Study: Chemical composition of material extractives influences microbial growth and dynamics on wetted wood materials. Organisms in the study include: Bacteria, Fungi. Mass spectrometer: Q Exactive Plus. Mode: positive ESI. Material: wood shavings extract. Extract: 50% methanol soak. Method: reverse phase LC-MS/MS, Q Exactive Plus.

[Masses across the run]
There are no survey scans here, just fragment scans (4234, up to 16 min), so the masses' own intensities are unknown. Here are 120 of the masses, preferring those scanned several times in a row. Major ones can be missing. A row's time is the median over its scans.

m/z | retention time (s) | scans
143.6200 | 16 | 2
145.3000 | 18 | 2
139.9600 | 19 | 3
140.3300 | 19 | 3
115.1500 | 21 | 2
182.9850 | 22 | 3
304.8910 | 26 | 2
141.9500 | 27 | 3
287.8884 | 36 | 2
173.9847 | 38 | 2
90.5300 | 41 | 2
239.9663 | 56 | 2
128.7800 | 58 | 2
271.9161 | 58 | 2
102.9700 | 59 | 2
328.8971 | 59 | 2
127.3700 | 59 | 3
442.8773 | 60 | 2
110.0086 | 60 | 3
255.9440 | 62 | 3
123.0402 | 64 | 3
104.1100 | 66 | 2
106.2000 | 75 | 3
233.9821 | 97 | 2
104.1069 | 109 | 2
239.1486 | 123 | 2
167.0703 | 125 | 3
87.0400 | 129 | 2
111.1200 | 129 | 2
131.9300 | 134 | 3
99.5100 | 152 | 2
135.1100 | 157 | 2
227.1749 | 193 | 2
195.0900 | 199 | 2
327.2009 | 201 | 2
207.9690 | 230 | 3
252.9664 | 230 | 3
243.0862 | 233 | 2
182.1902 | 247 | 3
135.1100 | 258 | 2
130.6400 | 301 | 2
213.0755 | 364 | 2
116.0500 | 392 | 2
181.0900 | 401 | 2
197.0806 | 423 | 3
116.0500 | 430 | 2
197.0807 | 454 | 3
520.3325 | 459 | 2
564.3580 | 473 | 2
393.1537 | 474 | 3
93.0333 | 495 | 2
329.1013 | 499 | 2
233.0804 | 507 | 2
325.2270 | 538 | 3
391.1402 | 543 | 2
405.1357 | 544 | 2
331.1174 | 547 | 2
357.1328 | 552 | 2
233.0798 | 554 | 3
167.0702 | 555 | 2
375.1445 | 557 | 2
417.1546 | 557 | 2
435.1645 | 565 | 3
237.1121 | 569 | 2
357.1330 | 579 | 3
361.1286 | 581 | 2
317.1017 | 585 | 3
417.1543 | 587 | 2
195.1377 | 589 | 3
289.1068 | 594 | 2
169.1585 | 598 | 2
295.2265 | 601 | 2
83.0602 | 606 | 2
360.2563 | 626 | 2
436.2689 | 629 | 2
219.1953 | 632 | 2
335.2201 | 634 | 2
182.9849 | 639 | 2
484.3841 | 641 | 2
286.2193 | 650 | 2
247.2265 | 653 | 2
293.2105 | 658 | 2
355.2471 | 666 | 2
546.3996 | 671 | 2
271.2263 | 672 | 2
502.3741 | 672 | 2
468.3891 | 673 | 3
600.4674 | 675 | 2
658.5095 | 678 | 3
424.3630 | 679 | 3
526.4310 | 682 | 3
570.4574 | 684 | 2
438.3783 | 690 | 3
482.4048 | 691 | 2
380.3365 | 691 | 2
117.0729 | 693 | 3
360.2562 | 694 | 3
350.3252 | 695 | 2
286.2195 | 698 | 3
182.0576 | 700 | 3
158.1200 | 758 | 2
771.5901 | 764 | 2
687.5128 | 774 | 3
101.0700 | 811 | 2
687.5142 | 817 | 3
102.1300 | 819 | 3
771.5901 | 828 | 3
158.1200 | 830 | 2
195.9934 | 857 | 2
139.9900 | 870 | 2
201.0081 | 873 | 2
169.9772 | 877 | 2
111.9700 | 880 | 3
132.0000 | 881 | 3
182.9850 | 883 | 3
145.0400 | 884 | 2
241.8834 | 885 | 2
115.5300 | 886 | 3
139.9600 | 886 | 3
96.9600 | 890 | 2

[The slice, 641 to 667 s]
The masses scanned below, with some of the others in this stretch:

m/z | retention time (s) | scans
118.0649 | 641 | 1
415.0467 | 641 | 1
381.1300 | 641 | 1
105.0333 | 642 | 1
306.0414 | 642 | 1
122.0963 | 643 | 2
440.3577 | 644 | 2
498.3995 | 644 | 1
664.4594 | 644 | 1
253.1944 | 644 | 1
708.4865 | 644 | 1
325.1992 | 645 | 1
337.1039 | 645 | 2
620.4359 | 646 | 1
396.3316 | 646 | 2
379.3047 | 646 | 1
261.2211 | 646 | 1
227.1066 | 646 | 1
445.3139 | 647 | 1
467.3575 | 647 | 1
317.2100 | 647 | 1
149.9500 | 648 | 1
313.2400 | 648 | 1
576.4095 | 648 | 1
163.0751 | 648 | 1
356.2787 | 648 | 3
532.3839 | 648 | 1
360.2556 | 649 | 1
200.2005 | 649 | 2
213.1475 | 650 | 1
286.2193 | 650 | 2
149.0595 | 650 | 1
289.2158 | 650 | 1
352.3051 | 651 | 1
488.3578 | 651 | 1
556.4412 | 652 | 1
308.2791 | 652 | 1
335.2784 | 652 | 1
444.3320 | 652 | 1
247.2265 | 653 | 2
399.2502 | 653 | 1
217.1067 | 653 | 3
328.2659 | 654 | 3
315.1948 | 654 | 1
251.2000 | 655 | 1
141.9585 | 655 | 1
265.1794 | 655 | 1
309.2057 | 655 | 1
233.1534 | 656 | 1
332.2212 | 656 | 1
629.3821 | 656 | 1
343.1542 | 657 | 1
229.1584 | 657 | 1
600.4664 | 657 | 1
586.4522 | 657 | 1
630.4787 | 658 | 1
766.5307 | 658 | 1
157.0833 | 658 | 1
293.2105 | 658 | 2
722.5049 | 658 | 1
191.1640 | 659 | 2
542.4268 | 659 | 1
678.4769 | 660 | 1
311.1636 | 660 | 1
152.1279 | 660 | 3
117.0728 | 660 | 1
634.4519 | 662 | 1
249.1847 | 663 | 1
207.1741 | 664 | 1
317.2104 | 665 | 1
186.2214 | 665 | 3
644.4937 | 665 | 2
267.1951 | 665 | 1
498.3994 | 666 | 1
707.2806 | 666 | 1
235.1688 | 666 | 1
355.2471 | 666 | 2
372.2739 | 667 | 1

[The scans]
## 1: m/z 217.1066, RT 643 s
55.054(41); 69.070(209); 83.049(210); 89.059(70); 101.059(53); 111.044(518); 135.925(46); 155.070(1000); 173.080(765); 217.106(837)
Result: Tentatively Lactone G (AA-DEG), O=C1CCCCC(=O)OCCOCCO1 (C10H16O5, [M+H]+). Estimated probability 0.67.
Fragment ions:
m/z 55.054 C4H7+
m/z 69.070 C5H9+
m/z 83.049 C5H7O+
m/z 89.059 C4H9O2+
m/z 101.059 C5H9O2+
m/z 111.044 C6H7O2+
m/z 155.070 C8H11O3+ (C2H6O2 lost)
m/z 173.080 C8H13O4+ (C2H4O lost)
m/z 217.106 precursor
Possible structures (probability):
Lactone G (AA-DEG), O=C1CCCCC(=O)OCCOCCO1 as [M+H]+ (0.67)
bis(2-hydroxyethyl) hexanedioate, O=C(CCCCC(=O)OCCO)OCCO as [M+H-H2O]+ (0.07)
6-[2-(2-hydroxyethoxy)ethoxy]-6-oxohexanoic acid, O=C(O)CCCCC(=O)OCCOCCO as [M+H-H2O]+ (0.06)
none of these (0.20)

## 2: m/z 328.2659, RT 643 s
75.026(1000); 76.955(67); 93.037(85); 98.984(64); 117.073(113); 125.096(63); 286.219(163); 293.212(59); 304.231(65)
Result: Mass differences fit C3H6 to 286.219. Ranked ion formulas (unconfirmed): C19H38NOS+, score 0.09. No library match.

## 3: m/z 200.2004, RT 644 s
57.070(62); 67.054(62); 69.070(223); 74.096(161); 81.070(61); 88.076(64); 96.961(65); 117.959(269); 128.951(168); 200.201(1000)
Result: Ion C12H26NO+, likely [M+H]+ of C12H25NO; structure open. Estimated probability 0.72.
Fragment ions:
m/z 57.070 C4H9+
m/z 67.054 C5H7+
m/z 69.070 C5H9+
m/z 74.096 C4H12N+
m/z 81.070 C6H9+
m/z 88.076 C4H10NO+
m/z 200.201 precursor
Possible structures for C12H25NO [M+H]+ (probability):
N,N-diethyloctanamide, CCCCCCCC(=O)N(CC)CC (0.10)
Dodecanamide, CCCCCCCCCCCC(N)=O (0.05)
none of these (0.85)

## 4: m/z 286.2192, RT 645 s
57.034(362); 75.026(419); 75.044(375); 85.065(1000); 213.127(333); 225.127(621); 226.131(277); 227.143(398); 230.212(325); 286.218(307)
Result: By mass alone: 75.044 C3H7O2+, 57.034 C3H5O+. No confident formula. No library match.

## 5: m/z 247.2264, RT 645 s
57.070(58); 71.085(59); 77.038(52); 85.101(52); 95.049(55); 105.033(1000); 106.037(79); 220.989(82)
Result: Best ion formula, uncertain: C14H31O3+.

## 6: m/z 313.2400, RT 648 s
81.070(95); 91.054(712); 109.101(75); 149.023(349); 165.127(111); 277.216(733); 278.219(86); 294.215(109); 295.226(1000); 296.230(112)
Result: The ion is C18H33O4+. Estimated probability 1.00.
Fragment ions:
m/z 81.070 C6H9+
m/z 91.054 C7H7+
m/z 109.101 C8H13+
m/z 165.127 C11H17O+
m/z 277.216 C18H29O2+ (2 H2O lost)
m/z 295.226 C18H31O3+ (H2O lost)

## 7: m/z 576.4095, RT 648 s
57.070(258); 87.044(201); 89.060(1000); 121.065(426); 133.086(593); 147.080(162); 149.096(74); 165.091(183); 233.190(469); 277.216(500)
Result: Tentatively Anapoe-X-114, CC(C)(C)CC(C)(C)c1ccc(OCCOCCOCCOCCOCCOCCOCCOCCO)cc1 (C30H54O9, [M+NH4]+). Estimated probability 0.52.
Fragment ions:
m/z 57.070 C4H9+
m/z 87.044 C4H7O2+
m/z 89.060 C4H9O2+
m/z 121.065 C8H9O+
m/z 133.086 C6H13O3+
m/z 147.080 C10H11O+
m/z 149.096 C10H13O+
m/z 165.091 C10H13O2+
m/z 233.190 C16H25O+
m/z 277.216 C18H29O2+
Possible structures for C30H54O9 [M+NH4]+ (probability):
Anapoe-X-114, CC(C)(C)CC(C)(C)c1ccc(OCCOCCOCCOCCOCCOCCOCCOCCO)cc1 (0.52)
CCCCCCCCc1ccc(OCCOCCOCCOCCOCCOCCOCCOCCO)cc1 (0.11)
none of these (0.37)

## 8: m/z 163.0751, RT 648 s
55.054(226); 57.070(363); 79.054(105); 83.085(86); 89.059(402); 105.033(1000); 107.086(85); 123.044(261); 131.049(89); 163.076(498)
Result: The ion is C10H11O2+. A better scan would help confirm this. Estimated probability 0.91.
Fragment ions:
m/z 55.054 C4H7+
m/z 79.054 C6H7+ (C4H4O2 lost)
m/z 105.033 C7H5O+ (C3H6O lost)
m/z 107.086 C8H11+ (C2O2 lost)
m/z 123.044 C7H7O2+ (C3H4 lost)
m/z 131.049 C9H7O+ (CH4O lost)
m/z 163.076 precursor
Possible structures for C10H10O2 [M+H]+ (probability):
Benzoylacetone, CC(=O)CC(=O)c1ccccc1 (0.29)
none of these (0.71)

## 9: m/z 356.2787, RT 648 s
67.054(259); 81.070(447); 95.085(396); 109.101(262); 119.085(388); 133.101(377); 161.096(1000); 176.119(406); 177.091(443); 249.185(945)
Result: By mass alone: 95.085 C7H11+, 81.070 C6H9+. Ranked ion formulas (unconfirmed): C20H38NO4+, score 0.46. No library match. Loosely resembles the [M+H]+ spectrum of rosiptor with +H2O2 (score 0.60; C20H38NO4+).

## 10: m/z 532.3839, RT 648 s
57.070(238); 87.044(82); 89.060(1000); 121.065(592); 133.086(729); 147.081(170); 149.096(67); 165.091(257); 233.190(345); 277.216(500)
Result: Likely CC(C)(C)CC(C)(C)c1ccc(OCCOCCOCCOCCOCCOCCOCCO)cc1 (C28H50O8, [M+NH4]+). Estimated probability 0.78.
Fragment ions:
m/z 57.070 C4H9+ (piece *C(C)(C)C)
m/z 87.044 C4H7O2+
m/z 121.065 C8H9O+
m/z 147.081 C10H11O+
m/z 149.096 C10H13O+
m/z 165.091 C10H13O2+
m/z 233.190 C16H25O+ (piece *CCOc1ccc(C(C)(C)CC(C)(C)C)cc1)
m/z 277.216 C18H29O2+ (piece *CCOCCOc1ccc(C(C)(C)CC(C)(C)C)cc1)
Possible structures for C28H50O8 [M+NH4]+ (probability):
CC(C)(C)CC(C)(C)c1ccc(OCCOCCOCCOCCOCCOCCOCCO)cc1 (0.78)
none of these (0.22)

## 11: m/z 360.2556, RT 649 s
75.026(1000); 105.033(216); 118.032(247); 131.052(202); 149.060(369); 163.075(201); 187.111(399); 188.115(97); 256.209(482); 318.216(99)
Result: Ranked ion formulas (unconfirmed): C19H38NO3S+, score 0.49. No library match.

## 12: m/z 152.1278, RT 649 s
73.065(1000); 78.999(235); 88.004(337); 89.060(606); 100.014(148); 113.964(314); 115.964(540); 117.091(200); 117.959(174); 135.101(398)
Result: Tentatively 2-(2-Ethoxyethoxy)ethanol, CCOCCOCCO (C6H14O3, [M+NH4]+). Some main peaks are unassigned, so the spectrum may be mixed.

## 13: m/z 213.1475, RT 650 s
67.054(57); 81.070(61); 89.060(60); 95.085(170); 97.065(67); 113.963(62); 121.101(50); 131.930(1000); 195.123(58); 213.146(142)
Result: By mass alone: 89.060 C4H9O2+, 81.070 C6H9+. No confident formula. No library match.

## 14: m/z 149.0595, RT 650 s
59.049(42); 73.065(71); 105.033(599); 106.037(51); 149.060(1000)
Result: The ion is C9H9O2+. Estimated probability 0.98.
Fragment ions:
m/z 105.033 C7H5O+ (C2H4O lost)
m/z 149.060 precursor
Possible structures (probability):
2-Hydroxyethyl benzoate, O=C(OCCO)c1ccccc1 as [M+H-H2O]+ (0.18)
Vinyl benzoate, C=COC(=O)c1ccccc1 as [M+H]+ (0.05)
Cinnamic acid, O=C(O)C=Cc1ccccc1 as [M+H]+ (0.04)
none of these (0.73)

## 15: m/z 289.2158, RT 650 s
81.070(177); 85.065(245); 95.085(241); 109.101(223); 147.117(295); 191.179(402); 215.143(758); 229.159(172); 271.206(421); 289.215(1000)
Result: The ion is C19H29O2+. Estimated probability 1.00.
Fragment ions:
m/z 81.070 C6H9+
m/z 85.065 C5H9O+
m/z 95.085 C7H11+
m/z 109.101 C8H13+
m/z 147.117 C11H15+
m/z 191.179 C14H23+ (C5H6O2 lost)
m/z 215.143 C15H19O+ (C4H10O lost)
m/z 229.159 C16H21O+ (C3H8O lost)
m/z 271.206 C19H27O+ (H2O lost)
m/z 289.215 precursor

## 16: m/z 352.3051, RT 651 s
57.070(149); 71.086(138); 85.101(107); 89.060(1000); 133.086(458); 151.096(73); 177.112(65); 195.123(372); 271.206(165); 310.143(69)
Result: Tentatively 2-[2-[2-(2-decoxyethoxy)ethoxy]ethoxy]ethanol, CCCCCCCCCCOCCOCCOCCOCCO or a related isomer (C18H38O5, [M+NH4]+). A better scan would help confirm this. Estimated probability 0.51.
Fragment ions:
m/z 57.070 C4H9+
m/z 71.086 C5H11+
m/z 85.101 C6H13+
m/z 151.096 C6H15O4+
m/z 195.123 C8H19O5+

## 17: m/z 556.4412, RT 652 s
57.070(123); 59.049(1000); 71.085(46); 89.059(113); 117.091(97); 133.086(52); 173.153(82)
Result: Ion C28H62NO9+, likely [M+NH4]+ of C28H58O9; structure open. Estimated probability 0.95.
Fragment ions:
m/z 57.070 C4H9+
m/z 59.049 C3H7O+
m/z 71.085 C5H11+
m/z 89.059 C4H9O2+
m/z 117.091 C6H13O2+
m/z 133.086 C6H13O3+
m/z 173.153 C10H21O2+
Possible structures for C28H58O9 [M+NH4]+ (probability):
CCCCOCC(C)OCC(C)OCC(C)OCC(C)OCC(C)OCC(C)OCC(C)OCC(C)O (0.49)
CCCCOC(C)COC(C)COC(C)COC(C)COC(C)COC(C)COC(C)COC(C)CO (0.08)
none of these (0.43)

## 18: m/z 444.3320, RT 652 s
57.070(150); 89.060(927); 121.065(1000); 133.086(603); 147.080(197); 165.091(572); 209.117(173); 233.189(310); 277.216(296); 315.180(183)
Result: Likely CC(C)(C)CC(C)(C)c1ccc(OCCOCCOCCOCCOCCO)cc1 (C24H42O6, [M+NH4]+). Estimated probability 0.75. Likely class: Benzene and substituted derivatives.
Fragment ions:
m/z 57.070 C4H9+ (piece *C(C)(C)C)
m/z 121.065 C8H9O+
m/z 147.080 C10H11O+
m/z 165.091 C10H13O2+
m/z 209.117 C12H17O3+
m/z 233.189 C16H25O+ (piece *CCOc1ccc(C(C)(C)CC(C)(C)C)cc1)
m/z 315.180 C16H27O6+ (piece *c1ccc(OCCOCCOCCOCCOCCO)cc1)
Possible structures for C24H42O6 [M+NH4]+ (probability):
CC(C)(C)CC(C)(C)c1ccc(OCCOCCOCCOCCOCCO)cc1 (0.75)
none of these (0.25)

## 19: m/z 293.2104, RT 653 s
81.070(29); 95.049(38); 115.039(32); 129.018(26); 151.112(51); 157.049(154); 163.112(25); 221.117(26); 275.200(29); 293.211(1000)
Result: Best ion formula, uncertain: C18H29O3+. A better scan would help confirm this. Estimated probability 0.75.
Fragment ions:
m/z 81.070 C6H9+
m/z 95.049 C6H7O+
m/z 115.039 C5H7O3+
m/z 151.112 C10H15O+
m/z 163.112 C11H15O+
m/z 221.117 C13H17O3+ (C5H12 lost)
m/z 275.200 C18H27O2+ (H2O lost)
m/z 293.211 precursor

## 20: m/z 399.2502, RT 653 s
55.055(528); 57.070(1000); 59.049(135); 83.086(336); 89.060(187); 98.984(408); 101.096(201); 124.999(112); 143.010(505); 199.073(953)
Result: [M+H]+, C18H39O7P, CCCCOCCOP(=O)(OCCOCCCC)OCCOCCCC, Tri(butoxyethyl)phosphate [level 2].
Fragment ions:
m/z 55.055 C4H7+
m/z 57.070 C4H9+
m/z 59.049 C3H7O+
m/z 83.086 C6H11+
m/z 89.060 C4H9O2+
m/z 98.984 H4O4P+
m/z 101.096 C6H13O+
m/z 124.999 C2H6O4P+
m/z 143.010 C2H8O5P+
m/z 199.073 C6H16O5P+

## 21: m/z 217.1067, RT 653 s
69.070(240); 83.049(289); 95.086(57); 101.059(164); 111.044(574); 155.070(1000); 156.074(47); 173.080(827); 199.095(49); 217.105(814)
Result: The ion is C10H17O5+. Estimated probability 0.93.
Fragment ions:
m/z 69.070 C5H9+
m/z 83.049 C5H7O+
m/z 95.086 C7H11+
m/z 101.059 C5H9O2+
m/z 111.044 C6H7O2+
m/z 155.070 C8H11O3+ (C2H6O2 lost)
m/z 173.080 C8H13O4+ (C2H4O lost)
m/z 199.095 C10H15O4+ (H2O lost)
m/z 217.105 precursor

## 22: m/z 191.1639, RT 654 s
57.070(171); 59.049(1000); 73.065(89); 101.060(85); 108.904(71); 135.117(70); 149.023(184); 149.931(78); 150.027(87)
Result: Ion C10H23O3+, likely [M+H]+ of C10H22O3; structure open. Estimated probability 0.96. Likely class: Organooxygen compounds.
Fragment ions:
m/z 57.070 C4H9+
m/z 59.049 C3H7O+
m/z 73.065 C4H9O+
m/z 101.060 C5H9O2+
Possible structures for C10H22O3 [M+H]+ (probability):
1-(1-butoxypropan-2-yloxy)propan-2-ol, CCCCOCC(C)OCC(C)O (0.17)
3-(3-butoxypropoxy)propan-1-ol, CCCCOCCCOCCCO (in silico) (0.03)
none of these (0.80)

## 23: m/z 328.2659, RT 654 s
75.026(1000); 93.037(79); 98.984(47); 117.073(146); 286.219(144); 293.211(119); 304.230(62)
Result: Mass differences fit C3H6 to 286.219. Ranked ion formulas (unconfirmed): C19H38NOS+, score 0.17. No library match.

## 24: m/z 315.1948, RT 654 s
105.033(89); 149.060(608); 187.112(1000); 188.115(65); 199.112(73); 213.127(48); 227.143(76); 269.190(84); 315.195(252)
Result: C20H26O3, [M+H]+: 1,4a-dimethyl-9-oxo-7-propan-2-yl-3,4,10,10a-tetrahydro-2H-phenanthrene-1-carboxylic acid or an isomer (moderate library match). CC(C)c1ccc2c(c1)C(=O)CC1C(C)(C(=O)O)CCCC21C.
Fragment ions:
m/z 187.112 C13H15O+
m/z 199.112 C14H15O+
m/z 213.127 C15H17O+
m/z 227.143 C16H19O+ (C4H8O2 lost)
m/z 269.190 C19H25O+ (CH2O2 lost)
m/z 315.195 precursor

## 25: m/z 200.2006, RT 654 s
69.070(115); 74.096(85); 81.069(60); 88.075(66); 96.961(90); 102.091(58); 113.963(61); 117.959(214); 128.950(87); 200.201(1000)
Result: Ion C12H26NO+, likely [M+H]+ of C12H25NO; structure open.

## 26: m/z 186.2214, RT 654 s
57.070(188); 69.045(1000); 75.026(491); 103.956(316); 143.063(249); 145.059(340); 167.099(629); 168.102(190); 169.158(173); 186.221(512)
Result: Best ion formula, uncertain: C12H28N+. A better scan would help confirm this. Some main peaks are unassigned, so the spectrum may be mixed.

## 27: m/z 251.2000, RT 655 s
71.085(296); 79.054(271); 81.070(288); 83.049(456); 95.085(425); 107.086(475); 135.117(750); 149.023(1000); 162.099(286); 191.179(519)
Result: Ion C16H27O2+, likely [M+H]+ of C16H26O2; structure open. Estimated probability 1.00.
Fragment ions:
m/z 71.085 C5H11+
m/z 79.054 C6H7+
m/z 81.070 C6H9+
m/z 83.049 C5H7O+
m/z 95.085 C7H11+
m/z 107.086 C8H11+
m/z 135.117 C10H15+
m/z 191.179 C14H23+ (C2H4O2 lost)
Possible structures for C16H26O2 [M+H]+ (probability):
Sclareolide, CC1(C)CCCC2(C)C1CCC1(C)OC(=O)CC12 (0.16)
COC(=O)C1(C)CCCC2(C)C(C)=C(C)CCC12 (0.05)
none of these (0.79)

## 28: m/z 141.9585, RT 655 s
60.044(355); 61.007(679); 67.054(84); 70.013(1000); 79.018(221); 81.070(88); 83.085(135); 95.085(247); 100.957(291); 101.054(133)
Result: No confident formula. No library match.

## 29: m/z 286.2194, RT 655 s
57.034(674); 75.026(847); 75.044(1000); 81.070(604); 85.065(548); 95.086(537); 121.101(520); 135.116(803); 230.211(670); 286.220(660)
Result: Best ion formula, uncertain: C12H32NO6+. This ion alone may not settle the call. Estimated probability 0.51.
Fragment ions:
m/z 57.034 C3H5O+
m/z 75.044 C3H7O2+
m/z 81.070 C6H9+
m/z 85.065 C5H9O+
m/z 95.086 C7H11+
m/z 121.101 C9H13+
m/z 135.116 C10H15+
m/z 286.220 precursor

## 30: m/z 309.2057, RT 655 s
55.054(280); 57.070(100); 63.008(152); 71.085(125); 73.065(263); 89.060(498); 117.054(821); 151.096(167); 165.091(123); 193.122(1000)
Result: Ion C18H29O4+, likely [M+H]+ of C18H28O4; structure open. Estimated probability 0.81.
Fragment ions:
m/z 55.054 C4H7+
m/z 57.070 C4H9+
m/z 63.008 CH3O3+
m/z 71.085 C5H11+
m/z 73.065 C4H9O+
m/z 117.054 C5H9O3+
m/z 151.096 C6H15O4+
m/z 165.091 C10H13O2+
m/z 193.122 C12H17O2+

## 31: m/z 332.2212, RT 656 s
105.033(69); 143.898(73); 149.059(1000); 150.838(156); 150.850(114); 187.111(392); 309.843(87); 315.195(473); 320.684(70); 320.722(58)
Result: Appears at about the same time as scan 24, and the two masses fit one molecule, C20H26O3, as [M+H]+ there and [M+NH4]+ here. From this scan alone: Tentatively CC(C)c1ccc2c(c1)C(=O)CC1C(C)(C(=O)O)CCCC21C (C20H26O3, [M+NH4]+). A better scan would help confirm this. Estimated probability 0.53.
Fragment ions:
m/z 105.033 C7H5O+
m/z 149.059 C9H9O2+
m/z 187.111 C13H15O+
m/z 315.195 C20H27O3+ (NH3 lost)
Possible structures for C20H26O3 [M+NH4]+ (probability):
CC(C)c1ccc2c(c1)C(=O)CC1C(C)(C(=O)O)CCCC21C (0.53)
CC(C)c1ccc2c(c1)C(=O)CC1C(C)(OC=O)CCCC21C (0.06)
CC(C)c1cc2c(cc1O)C1(C)CCCC3(C)C(=O)OC(C2)C31 (0.04)
CC(C)c1ccc2c(c1)CC(=O)C1C(C)(C(=O)O)CCCC21C (0.04)
CC(C)c1ccc2c(c1)C(=O)CC1(C)C(C(=O)O)CCCC21C (0.04)
none of these (0.29)

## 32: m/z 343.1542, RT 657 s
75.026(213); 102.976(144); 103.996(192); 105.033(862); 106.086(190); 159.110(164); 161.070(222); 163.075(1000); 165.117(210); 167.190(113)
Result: Tentatively Di(propylene glycol) dibenzoate, CC(COCC(C)OC(=O)c1ccccc1)OC(=O)c1ccccc1 or a related isomer (C20H22O5, [M+H]+). Estimated probability 0.60.
Fragment ions:
m/z 105.033 C7H5O+
m/z 163.075 C10H11O2+
Possible structures for C20H22O5 [M+H]+ (probability):
Di(propylene glycol) dibenzoate, CC(COCC(C)OC(=O)c1ccccc1)OC(=O)c1ccccc1 (0.41)
2-(2-benzoyloxypropoxy)propyl benzoate, CC(COC(=O)c1ccccc1)OCC(C)OC(=O)c1ccccc1 (0.22)
3-(3-benzoyloxypropoxy)propyl benzoate, O=C(OCCCOCCCOC(=O)c1ccccc1)c1ccccc1 (0.12)
3-(2-benzoyloxypropoxy)propyl benzoate, CC(COCCCOC(=O)c1ccccc1)OC(=O)c1ccccc1 (0.04)
none of these (0.21)

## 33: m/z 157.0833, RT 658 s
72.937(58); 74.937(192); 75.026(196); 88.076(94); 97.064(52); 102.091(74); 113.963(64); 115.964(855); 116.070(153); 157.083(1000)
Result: The ion is C6H14NaO3+. This ion alone may not settle the call. Some main peaks are unassigned, so the spectrum may be mixed.

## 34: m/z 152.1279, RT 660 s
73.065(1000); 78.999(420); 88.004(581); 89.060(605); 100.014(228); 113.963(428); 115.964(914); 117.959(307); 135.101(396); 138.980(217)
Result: Tentatively 2-(2-Ethoxyethoxy)ethanol, CCOCCOCCO (C6H14O3, [M+NH4]+). Some main peaks are unassigned, so the spectrum may be mixed.

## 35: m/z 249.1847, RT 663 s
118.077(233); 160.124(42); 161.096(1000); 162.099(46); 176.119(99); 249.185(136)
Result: Ion C16H25O2+, likely [M+H]+ of C16H24O2; structure open. Estimated probability 0.76.
Fragment ions:
m/z 161.096 C11H13O+ (C5H12O lost)
m/z 249.185 precursor

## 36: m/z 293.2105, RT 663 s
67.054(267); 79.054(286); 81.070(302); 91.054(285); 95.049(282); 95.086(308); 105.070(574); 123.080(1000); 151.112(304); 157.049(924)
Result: The ion is C18H29O3+. Estimated probability 0.93.
Fragment ions:
m/z 67.054 C5H7+
m/z 79.054 C6H7+
m/z 81.070 C6H9+
m/z 91.054 C7H7+
m/z 95.049 C6H7O+
m/z 95.086 C7H11+
m/z 105.070 C8H9+
m/z 123.080 C8H11O+
m/z 151.112 C10H15O+

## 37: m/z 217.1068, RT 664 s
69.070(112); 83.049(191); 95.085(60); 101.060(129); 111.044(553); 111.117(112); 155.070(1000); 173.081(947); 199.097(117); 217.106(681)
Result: The ion is C10H17O5+. Estimated probability 0.93.
Fragment ions:
m/z 69.070 C5H9+
m/z 83.049 C5H7O+
m/z 95.085 C7H11+
m/z 101.060 C5H9O2+
m/z 111.044 C6H7O2+
m/z 111.117 C8H15+
m/z 155.070 C8H11O3+ (C2H6O2 lost)
m/z 173.081 C8H13O4+ (C2H4O lost)
m/z 199.097 C10H15O4+ (H2O lost)
m/z 217.106 precursor

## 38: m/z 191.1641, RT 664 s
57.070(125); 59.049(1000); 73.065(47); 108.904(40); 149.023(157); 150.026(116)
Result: Ion C10H23O3+, likely [M+H]+ of C10H22O3; structure open. Estimated probability 0.96.
Fragment ions:
m/z 57.070 C4H9+
m/z 59.049 C3H7O+
m/z 73.065 C4H9O+
Possible structures for C10H22O3 [M+H]+ (probability):
1-(1-butoxypropan-2-yloxy)propan-2-ol, CCCCOCC(C)OCC(C)O (0.17)
3-(3-butoxypropoxy)propan-1-ol, CCCCOCCCOCCCO (in silico) (0.03)
none of these (0.80)

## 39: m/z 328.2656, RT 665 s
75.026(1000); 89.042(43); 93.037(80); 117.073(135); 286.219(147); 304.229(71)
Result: Mass differences fit C3H6 to 286.219. Ranked ion formulas (unconfirmed): C19H38NOS+, score 0.38. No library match.

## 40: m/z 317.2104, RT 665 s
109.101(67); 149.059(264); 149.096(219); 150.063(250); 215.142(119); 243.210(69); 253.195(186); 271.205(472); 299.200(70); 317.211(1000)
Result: Ion C20H29O3+, likely [M+H]+ of C20H28O3; structure open. Estimated probability 0.97.
Fragment ions:
m/z 109.101 C8H13+
m/z 149.059 C9H9O2+
m/z 149.096 C10H13O+
m/z 215.142 C15H19O+
m/z 243.210 C18H27+ (C2H2O3 lost)
m/z 253.195 C19H25+ (CH2O2 + H2O lost)
m/z 271.205 C19H27O+ (CH2O2 lost)
m/z 299.200 C20H27O2+ (H2O lost)
m/z 317.211 precursor
Possible structures for C20H28O3 [M+H]+ (probability):
7-oxo-13-epi-pimara-8,15-dien-18-oic acid, C=CC1(C)CCC2=C(C1)C(=O)CC1C(C)(C(=O)O)CCCC21C (0.17)
C=CC1(C)CCC2=C(CCC3C(C)(C(=O)O)CCCC23C)C1=O (0.09)
Abiesadine e, CC(C)C1=CCC2C(=C1)C(=O)CC1C(C)(C(=O)O)CCCC21C (0.04)
none of these (0.70)

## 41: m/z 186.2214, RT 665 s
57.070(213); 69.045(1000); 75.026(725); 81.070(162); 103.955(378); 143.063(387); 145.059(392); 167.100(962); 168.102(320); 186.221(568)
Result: Best ion formula, uncertain: C12H28N+. This spectrum alone may not be enough to confirm it. Some main peaks are unassigned, so the spectrum may be mixed.

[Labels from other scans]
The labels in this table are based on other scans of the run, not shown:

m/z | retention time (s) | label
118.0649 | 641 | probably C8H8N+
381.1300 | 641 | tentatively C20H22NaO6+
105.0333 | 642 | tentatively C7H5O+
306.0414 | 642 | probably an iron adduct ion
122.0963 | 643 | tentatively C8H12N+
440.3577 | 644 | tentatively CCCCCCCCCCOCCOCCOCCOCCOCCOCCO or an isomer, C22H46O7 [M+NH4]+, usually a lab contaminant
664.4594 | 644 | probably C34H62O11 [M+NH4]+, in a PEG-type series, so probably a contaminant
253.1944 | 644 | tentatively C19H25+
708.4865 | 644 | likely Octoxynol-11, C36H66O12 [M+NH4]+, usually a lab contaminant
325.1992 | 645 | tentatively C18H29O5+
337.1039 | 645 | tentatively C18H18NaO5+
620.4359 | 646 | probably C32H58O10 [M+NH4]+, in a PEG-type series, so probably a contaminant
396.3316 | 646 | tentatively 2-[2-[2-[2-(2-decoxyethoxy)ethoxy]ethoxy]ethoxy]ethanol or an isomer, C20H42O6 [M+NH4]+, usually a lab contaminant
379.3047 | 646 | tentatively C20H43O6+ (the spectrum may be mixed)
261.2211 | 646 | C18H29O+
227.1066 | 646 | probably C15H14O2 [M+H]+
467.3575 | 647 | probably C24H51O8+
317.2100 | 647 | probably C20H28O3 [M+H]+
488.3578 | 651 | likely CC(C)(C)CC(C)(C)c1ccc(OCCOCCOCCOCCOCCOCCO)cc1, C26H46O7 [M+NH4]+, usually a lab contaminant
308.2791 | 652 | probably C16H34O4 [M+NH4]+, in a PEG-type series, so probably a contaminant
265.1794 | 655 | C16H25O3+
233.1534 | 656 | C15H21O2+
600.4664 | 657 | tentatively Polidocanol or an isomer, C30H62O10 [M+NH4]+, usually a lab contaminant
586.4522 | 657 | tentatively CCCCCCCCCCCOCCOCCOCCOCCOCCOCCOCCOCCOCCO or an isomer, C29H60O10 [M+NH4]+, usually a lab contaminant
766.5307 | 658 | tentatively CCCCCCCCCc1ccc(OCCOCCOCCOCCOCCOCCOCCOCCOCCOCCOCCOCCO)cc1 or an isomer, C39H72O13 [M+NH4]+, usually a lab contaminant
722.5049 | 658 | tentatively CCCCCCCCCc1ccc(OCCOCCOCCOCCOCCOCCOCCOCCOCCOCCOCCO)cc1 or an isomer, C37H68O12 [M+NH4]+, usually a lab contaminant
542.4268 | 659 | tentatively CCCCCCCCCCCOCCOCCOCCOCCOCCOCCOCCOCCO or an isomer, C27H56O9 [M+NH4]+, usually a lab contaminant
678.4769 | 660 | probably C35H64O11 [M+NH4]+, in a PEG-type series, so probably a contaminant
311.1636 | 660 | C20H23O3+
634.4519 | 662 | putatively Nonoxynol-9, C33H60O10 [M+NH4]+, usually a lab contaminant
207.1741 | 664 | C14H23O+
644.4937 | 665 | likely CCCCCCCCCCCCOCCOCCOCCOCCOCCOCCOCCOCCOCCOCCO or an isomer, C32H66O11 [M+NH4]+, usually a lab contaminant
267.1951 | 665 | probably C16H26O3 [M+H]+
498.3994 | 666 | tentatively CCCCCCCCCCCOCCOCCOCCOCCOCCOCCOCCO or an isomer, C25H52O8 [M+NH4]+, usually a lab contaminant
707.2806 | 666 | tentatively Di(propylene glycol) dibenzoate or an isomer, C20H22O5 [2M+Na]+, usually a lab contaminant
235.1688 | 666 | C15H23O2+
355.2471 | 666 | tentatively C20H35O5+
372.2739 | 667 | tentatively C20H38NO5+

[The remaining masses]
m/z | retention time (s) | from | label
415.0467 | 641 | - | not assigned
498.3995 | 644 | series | likely a PEG-type polymer or detergent, one of a series with steps of C2H4O
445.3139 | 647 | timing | probably [M+Na]+ of the molecule that gives 440.3577 (tentatively CCCCCCCCCCOCCOCCOCCOCCOCCOCCO or an isomer), usually a lab contaminant
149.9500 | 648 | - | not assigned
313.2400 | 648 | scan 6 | C18H33O4+
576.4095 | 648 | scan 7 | tentatively Anapoe-X-114, C30H54O9 [M+NH4]+, usually a lab contaminant
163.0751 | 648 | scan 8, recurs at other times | probably C10H11O2+ (perhaps background, or a peak's tail)
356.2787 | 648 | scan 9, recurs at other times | not assigned (perhaps background, or a peak's tail)
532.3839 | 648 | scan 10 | likely CC(C)(C)CC(C)(C)c1ccc(OCCOCCOCCOCCOCCOCCOCCO)cc1, C28H50O8 [M+NH4]+, usually a lab contaminant
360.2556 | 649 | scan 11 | not assigned
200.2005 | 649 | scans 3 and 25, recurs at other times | probably C12H25NO [M+H]+ (perhaps background, or a peak's tail)
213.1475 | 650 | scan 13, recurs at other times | not assigned (perhaps background, or a peak's tail)
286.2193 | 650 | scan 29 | tentatively C12H32NO6+
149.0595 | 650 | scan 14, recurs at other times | C9H9O2+ (perhaps background, or a peak's tail)
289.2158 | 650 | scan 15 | C19H29O2+
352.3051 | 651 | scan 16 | tentatively 2-[2-[2-(2-decoxyethoxy)ethoxy]ethoxy]ethanol or an isomer, C18H38O5 [M+NH4]+, usually a lab contaminant
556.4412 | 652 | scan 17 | probably C28H58O9 [M+NH4]+, in a PEG-type series, so probably a contaminant
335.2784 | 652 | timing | probably [M+H]+ of the molecule that gives 352.3051 (C18H38O5), usually a lab contaminant
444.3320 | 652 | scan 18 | likely CC(C)(C)CC(C)(C)c1ccc(OCCOCCOCCOCCOCCO)cc1, C24H42O6 [M+NH4]+, usually a lab contaminant
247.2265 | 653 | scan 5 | tentatively C14H31O3+
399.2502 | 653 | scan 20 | putatively Tri(butoxyethyl)phosphate, C18H39O7P [M+H]+, usually a lab contaminant
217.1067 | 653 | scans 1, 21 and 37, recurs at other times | tentatively Lactone G (AA-DEG), C10H16O5 [M+H]+, usually a lab contaminant (perhaps background, or a peak's tail)
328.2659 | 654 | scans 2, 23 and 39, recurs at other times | not assigned (perhaps background, or a peak's tail)
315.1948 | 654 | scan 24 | tentatively 1,4a-dimethyl-9-oxo-7-propan-2-yl-3,4,10,10a-tetrahydro-2H-phenanthrene-1-carboxylic acid or an isomer, C20H26O3 [M+H]+
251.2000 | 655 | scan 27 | probably C16H26O2 [M+H]+
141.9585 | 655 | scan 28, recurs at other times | not assigned (perhaps background, or a peak's tail)
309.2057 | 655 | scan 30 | probably C18H28O4 [M+H]+
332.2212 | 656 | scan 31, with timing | tentatively CC(C)c1ccc2c(c1)C(=O)CC1C(C)(C(=O)O)CCCC21C, C20H26O3 [M+NH4]+, though it may just be [M+NH4]+ of the molecule that gives 315.1948 (C20H26O3)
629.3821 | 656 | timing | probably [2M+H]+ of the molecule that gives 315.1948 (C20H26O3)
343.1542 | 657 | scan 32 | tentatively Di(propylene glycol) dibenzoate or an isomer, C20H22O5 [M+H]+, usually a lab contaminant
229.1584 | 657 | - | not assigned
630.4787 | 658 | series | likely a PEG-type polymer or detergent, one of a series with steps of C2H4O
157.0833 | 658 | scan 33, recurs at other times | probably C6H14NaO3+ (the spectrum may be mixed) (perhaps background, or a peak's tail)
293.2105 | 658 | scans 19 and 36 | tentatively C18H29O3+
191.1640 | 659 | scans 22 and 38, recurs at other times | probably C10H22O3 [M+H]+ (perhaps background, or a peak's tail)
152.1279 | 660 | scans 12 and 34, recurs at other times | tentatively 2-(2-Ethoxyethoxy)ethanol, C6H14O3 [M+NH4]+ (the spectrum may be mixed), usually a lab contaminant (perhaps background, or a peak's tail)
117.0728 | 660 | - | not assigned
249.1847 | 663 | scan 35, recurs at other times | probably C16H24O2 [M+H]+ (perhaps background, or a peak's tail)
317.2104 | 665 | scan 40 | probably C20H28O3 [M+H]+
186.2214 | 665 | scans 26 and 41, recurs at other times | tentatively C12H28N+ (the spectrum may be mixed) (perhaps background, or a peak's tail)

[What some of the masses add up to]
- At 644 s, 2 masses probably come from one molecule, tentatively CCCCCCCCCCOCCOCCOCCOCCOCCOCCO or an isomer (C22H46O7), usually a lab contaminant: 440.3577 [M+NH4]+ and 445.3139 [M+Na]+.
- At 651 s, 2 masses probably come from one molecule, tentatively 2-[2-[2-(2-decoxyethoxy)ethoxy]ethoxy]ethanol or an isomer (C18H38O5), usually a lab contaminant: 352.3051 [M+NH4]+ and 335.2784 [M+H]+.
- At 654 s, 2 masses probably come from one molecule, tentatively 1,4a-dimethyl-9-oxo-7-propan-2-yl-3,4,10,10a-tetrahydro-2H-phenanthrene-1-carboxylic acid or an isomer (C20H26O3): 315.1948 [M+H]+ and 629.3821 [2M+H]+.